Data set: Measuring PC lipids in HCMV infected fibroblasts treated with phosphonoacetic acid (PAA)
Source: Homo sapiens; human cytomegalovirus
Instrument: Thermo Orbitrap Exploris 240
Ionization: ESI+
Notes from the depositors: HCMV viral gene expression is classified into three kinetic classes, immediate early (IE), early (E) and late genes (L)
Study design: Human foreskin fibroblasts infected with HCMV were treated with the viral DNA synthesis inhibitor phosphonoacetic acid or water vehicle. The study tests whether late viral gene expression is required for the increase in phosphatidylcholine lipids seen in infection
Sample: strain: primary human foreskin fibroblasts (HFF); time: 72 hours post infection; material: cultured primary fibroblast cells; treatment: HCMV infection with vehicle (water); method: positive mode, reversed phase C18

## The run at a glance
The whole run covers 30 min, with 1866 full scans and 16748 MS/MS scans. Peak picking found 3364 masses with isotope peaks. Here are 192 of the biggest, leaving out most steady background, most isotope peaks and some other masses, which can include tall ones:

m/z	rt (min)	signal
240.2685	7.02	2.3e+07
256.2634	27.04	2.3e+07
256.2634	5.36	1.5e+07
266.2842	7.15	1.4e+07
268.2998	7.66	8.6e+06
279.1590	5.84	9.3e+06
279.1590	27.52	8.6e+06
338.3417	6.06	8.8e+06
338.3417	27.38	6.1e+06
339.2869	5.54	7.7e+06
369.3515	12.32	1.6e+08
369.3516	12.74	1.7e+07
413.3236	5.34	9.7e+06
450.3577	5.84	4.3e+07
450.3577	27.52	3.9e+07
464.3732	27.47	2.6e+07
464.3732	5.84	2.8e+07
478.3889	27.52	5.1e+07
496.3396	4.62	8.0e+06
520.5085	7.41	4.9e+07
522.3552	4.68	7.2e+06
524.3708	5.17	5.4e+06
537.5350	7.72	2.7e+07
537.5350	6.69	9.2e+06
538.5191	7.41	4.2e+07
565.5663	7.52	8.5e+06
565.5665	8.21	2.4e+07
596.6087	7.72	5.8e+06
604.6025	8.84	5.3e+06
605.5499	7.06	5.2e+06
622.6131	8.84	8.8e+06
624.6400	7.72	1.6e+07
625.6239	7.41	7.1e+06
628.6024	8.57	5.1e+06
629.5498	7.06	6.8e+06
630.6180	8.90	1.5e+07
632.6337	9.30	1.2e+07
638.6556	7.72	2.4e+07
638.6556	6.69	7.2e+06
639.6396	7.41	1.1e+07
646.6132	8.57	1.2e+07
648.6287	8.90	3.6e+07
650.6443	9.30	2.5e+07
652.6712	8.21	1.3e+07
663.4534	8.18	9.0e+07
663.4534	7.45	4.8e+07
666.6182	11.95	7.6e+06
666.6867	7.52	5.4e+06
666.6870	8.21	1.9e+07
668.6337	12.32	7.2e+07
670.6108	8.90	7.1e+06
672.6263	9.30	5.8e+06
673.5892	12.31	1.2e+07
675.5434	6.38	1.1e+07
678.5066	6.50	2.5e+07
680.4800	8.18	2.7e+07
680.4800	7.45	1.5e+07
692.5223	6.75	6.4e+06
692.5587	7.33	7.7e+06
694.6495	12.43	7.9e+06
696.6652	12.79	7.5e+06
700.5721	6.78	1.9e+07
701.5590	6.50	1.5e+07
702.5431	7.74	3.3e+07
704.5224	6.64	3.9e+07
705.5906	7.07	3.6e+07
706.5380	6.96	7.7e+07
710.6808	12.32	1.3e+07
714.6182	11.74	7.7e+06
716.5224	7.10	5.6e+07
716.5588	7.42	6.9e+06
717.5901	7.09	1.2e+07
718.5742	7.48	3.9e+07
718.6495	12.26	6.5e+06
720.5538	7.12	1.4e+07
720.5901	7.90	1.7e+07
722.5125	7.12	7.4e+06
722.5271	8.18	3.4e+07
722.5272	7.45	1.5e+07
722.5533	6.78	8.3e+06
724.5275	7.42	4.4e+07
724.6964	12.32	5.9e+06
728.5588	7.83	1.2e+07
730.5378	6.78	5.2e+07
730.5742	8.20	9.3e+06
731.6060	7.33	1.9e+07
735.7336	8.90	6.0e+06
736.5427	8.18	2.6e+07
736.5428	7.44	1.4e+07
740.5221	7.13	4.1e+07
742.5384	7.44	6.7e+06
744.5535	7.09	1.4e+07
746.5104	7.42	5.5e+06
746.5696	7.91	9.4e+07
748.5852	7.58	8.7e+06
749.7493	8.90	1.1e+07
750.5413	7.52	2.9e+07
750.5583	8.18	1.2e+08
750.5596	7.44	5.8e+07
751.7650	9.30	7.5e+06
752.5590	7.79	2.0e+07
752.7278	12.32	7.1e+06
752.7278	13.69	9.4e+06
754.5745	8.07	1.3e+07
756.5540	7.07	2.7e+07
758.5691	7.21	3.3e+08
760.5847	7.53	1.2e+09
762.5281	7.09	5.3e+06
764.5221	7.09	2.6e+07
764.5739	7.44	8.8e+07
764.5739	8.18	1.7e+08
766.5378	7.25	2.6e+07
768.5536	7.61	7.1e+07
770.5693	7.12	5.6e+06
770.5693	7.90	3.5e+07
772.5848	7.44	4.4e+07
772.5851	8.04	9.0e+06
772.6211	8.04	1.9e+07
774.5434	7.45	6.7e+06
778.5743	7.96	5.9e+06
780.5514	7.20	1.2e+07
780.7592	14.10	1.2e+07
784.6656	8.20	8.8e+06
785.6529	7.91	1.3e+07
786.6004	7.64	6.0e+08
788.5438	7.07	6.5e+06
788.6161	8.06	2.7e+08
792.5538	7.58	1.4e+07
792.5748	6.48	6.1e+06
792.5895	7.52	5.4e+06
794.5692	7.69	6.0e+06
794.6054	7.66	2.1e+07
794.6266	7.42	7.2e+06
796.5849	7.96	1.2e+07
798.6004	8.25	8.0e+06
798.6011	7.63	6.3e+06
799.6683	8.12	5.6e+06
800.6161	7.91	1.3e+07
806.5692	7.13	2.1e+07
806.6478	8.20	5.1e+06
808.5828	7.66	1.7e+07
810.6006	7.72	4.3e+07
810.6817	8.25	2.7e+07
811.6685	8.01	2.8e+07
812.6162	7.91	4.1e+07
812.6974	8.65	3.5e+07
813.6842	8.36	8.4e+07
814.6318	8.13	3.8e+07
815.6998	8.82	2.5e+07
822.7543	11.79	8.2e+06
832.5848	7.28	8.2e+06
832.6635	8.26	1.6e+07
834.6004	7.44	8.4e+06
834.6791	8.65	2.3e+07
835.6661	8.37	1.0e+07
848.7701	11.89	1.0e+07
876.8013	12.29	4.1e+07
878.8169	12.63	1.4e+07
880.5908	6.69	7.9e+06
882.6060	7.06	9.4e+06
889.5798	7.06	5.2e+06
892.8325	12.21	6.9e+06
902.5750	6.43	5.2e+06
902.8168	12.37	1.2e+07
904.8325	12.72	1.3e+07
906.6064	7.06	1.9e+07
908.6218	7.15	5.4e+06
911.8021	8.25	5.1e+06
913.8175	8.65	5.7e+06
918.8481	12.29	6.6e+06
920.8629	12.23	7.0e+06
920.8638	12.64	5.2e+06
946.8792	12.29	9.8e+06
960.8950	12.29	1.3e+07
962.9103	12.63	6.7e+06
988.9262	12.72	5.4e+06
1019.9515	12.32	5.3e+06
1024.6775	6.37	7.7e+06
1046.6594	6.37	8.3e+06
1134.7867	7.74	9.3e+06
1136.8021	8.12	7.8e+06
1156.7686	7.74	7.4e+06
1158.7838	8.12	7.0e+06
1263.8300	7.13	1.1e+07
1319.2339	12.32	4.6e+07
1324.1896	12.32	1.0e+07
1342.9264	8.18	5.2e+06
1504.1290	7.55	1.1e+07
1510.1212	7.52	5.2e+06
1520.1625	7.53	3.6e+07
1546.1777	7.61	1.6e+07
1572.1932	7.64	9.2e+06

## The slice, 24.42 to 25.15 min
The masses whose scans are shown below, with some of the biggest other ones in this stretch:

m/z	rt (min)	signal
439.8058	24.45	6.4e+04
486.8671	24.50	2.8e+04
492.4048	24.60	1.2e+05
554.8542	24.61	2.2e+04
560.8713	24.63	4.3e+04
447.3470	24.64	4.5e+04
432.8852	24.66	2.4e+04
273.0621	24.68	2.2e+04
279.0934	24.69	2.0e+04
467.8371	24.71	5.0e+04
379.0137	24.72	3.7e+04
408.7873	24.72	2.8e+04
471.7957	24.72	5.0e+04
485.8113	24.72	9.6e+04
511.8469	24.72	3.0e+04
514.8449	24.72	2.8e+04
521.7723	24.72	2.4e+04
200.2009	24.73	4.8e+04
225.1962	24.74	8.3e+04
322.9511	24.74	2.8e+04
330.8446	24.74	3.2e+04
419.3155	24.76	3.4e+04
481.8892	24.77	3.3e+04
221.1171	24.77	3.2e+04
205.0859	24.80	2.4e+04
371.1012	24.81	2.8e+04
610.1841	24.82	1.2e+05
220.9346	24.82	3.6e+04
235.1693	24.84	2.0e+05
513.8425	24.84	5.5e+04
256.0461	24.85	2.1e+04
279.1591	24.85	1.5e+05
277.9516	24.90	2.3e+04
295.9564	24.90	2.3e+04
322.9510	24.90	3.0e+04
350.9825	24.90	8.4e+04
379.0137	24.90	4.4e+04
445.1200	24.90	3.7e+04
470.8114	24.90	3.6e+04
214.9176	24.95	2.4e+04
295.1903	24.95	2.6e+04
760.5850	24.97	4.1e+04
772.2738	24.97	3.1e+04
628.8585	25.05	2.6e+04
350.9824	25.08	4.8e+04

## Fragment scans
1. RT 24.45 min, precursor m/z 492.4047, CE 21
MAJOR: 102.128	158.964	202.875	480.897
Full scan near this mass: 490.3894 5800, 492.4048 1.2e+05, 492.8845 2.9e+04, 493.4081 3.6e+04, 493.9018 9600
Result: Best ion formula, uncertain: C30H54NO4+.
Peaks: m/z 102.128 C6H16N+

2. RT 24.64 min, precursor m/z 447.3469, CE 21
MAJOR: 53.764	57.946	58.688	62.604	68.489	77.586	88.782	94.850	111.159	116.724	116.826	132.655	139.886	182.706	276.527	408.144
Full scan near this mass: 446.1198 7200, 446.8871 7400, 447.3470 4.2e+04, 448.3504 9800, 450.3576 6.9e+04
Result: Best ion formula, uncertain: C28H47O4+. Some main peaks are unassigned, so the spectrum may be mixed.

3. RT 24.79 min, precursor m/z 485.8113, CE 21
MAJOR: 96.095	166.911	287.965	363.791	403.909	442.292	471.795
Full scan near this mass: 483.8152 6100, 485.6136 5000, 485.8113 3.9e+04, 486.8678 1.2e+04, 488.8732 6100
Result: Reads as inorganic or metal-containing ion.

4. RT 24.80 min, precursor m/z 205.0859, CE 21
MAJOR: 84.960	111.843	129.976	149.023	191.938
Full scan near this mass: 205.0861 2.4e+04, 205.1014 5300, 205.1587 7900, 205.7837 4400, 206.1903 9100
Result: Best ion formula, uncertain: C12H13O3+.

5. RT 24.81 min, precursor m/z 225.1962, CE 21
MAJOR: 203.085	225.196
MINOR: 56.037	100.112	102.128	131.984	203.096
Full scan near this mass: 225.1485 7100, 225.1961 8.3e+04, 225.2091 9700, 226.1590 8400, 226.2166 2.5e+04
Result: Best ion formula, uncertain: C13H25N2O+.

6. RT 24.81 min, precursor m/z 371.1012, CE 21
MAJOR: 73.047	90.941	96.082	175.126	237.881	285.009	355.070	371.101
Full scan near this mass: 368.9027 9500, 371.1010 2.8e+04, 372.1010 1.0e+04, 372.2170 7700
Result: Reads as siloxane background ion.

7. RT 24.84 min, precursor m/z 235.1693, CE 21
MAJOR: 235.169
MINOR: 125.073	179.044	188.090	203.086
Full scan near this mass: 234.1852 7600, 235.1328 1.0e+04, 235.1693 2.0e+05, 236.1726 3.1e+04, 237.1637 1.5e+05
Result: Best ion formula, uncertain: C15H23O2+. A better scan would help confirm this.

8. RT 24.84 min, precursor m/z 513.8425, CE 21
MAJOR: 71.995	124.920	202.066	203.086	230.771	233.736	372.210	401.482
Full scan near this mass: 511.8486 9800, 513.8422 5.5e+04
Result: Reads as inorganic or metal-containing ion. A better scan would help confirm this.

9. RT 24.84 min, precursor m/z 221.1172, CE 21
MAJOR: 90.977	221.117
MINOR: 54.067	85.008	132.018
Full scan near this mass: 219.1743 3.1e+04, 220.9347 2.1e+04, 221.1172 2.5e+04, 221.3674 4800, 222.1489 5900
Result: Ion formula C13H17O3+; adduct and structure open. Possibly formed in the source. The spectrum may be mixed.

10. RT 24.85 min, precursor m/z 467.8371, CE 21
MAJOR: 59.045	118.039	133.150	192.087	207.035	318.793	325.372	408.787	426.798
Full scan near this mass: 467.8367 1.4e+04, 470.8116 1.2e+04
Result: Reads as inorganic or metal-containing ion. A better scan would help confirm this.

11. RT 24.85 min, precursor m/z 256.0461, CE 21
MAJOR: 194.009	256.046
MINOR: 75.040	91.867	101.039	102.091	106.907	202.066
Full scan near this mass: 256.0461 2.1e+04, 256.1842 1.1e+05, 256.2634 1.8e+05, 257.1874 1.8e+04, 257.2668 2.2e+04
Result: Tentative formulas, best first: C11H14NO2S2+ 0.23. The spectrum may be mixed.

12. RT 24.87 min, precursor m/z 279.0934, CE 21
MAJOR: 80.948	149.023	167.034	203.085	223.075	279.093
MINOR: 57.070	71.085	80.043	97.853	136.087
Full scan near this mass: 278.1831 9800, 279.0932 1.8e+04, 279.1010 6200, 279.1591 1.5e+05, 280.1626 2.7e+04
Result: Best ion formula, uncertain: C18H16OP+. This spectrum alone may not be enough to confirm it. The spectrum may be mixed.

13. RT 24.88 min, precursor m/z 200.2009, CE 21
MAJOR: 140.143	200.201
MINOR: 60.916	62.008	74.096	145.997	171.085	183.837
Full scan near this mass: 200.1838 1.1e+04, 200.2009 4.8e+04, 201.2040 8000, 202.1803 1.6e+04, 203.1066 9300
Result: Ion formula C12H26NO+; adduct and structure open. A better scan would help confirm this.
Peaks: m/z 200.201 precursor; m/z 140.143 C9H18N+ loss of C3H8O; m/z 74.096 C4H12N+ loss of C8H14O

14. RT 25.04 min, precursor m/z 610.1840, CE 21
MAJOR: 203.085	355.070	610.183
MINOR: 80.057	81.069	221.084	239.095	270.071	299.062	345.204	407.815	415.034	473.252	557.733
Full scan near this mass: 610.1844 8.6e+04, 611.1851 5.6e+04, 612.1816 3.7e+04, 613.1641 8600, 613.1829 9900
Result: Reads as siloxane background ion. A better scan would help confirm this.

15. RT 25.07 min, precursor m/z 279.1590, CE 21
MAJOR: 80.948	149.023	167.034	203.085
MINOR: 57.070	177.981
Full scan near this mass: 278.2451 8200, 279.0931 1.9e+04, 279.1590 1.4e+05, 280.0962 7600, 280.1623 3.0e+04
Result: [M+H]+ of C16H22O4; best candidate, uncertain: MEHP, CCCCC(CC)COC(=O)c1ccccc1C(=O)O.
Ranked candidates for C16H22O4 [M+H]+: MEHP, CCCCC(CC)COC(=O)c1ccccc1C(=O)O, p=63%; Octyl hydrogen phthalate, CCCCCCCCOC(=O)c1ccccc1C(=O)O, p=4%; not listed, p=33%
Peaks: m/z 167.034 C8H7O4+ loss of C8H16; m/z 149.023 C8H5O3+ loss of C8H18O; m/z 57.070 C4H9+

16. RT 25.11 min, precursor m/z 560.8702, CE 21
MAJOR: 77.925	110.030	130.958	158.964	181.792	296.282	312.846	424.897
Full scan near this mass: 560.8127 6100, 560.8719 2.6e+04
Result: Reads as inorganic or metal-containing ion.

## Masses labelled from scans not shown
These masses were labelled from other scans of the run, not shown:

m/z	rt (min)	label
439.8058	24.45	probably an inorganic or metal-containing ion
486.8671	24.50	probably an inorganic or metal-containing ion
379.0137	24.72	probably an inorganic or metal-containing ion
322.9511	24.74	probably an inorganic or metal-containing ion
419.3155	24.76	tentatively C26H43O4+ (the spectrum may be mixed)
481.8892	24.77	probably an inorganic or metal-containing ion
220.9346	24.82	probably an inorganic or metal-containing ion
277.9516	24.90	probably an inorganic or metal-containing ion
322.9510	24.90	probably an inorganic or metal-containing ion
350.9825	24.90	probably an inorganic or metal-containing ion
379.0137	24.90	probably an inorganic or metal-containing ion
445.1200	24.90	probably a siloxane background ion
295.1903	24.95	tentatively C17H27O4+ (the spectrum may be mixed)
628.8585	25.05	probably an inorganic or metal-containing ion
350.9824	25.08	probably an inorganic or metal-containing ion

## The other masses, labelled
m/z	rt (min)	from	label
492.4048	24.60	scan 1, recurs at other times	tentatively C30H54NO4+ (perhaps background, or a peak's tail)
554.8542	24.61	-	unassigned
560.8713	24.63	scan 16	probably an inorganic or metal-containing ion
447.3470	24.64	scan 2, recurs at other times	tentatively C28H47O4+ (the spectrum may be mixed) (perhaps background, or a peak's tail)
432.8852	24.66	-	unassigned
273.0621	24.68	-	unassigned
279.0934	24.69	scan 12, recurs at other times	tentatively C18H16OP+ (the spectrum may be mixed) (perhaps background, or a peak's tail)
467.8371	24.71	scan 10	probably an inorganic or metal-containing ion
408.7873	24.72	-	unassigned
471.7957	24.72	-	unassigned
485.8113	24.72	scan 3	probably an inorganic or metal-containing ion
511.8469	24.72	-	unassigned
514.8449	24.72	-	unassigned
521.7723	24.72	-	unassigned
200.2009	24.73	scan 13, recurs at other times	probably C12H26NO+ (perhaps background, or a peak's tail)
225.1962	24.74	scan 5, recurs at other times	tentatively C13H25N2O+ (perhaps background, or a peak's tail)
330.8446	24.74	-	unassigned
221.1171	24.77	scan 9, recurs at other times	probably C13H17O3+ (the spectrum may be mixed) (perhaps background, or a peak's tail)
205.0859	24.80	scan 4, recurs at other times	tentatively C12H13O3+ (perhaps background, or a peak's tail)
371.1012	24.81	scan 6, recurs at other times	probably a siloxane background ion (perhaps background, or a peak's tail)
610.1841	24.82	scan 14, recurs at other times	probably a siloxane background ion (perhaps background, or a peak's tail)
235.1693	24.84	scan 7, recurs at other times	tentatively C15H23O2+ (perhaps background, or a peak's tail)
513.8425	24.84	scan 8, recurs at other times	probably an inorganic or metal-containing ion (perhaps background, or a peak's tail)
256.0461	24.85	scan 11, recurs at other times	unassigned (perhaps background, or a peak's tail)
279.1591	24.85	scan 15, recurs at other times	tentatively MEHP, C16H22O4 [M+H]+, usually a lab contaminant (perhaps background, or a peak's tail)
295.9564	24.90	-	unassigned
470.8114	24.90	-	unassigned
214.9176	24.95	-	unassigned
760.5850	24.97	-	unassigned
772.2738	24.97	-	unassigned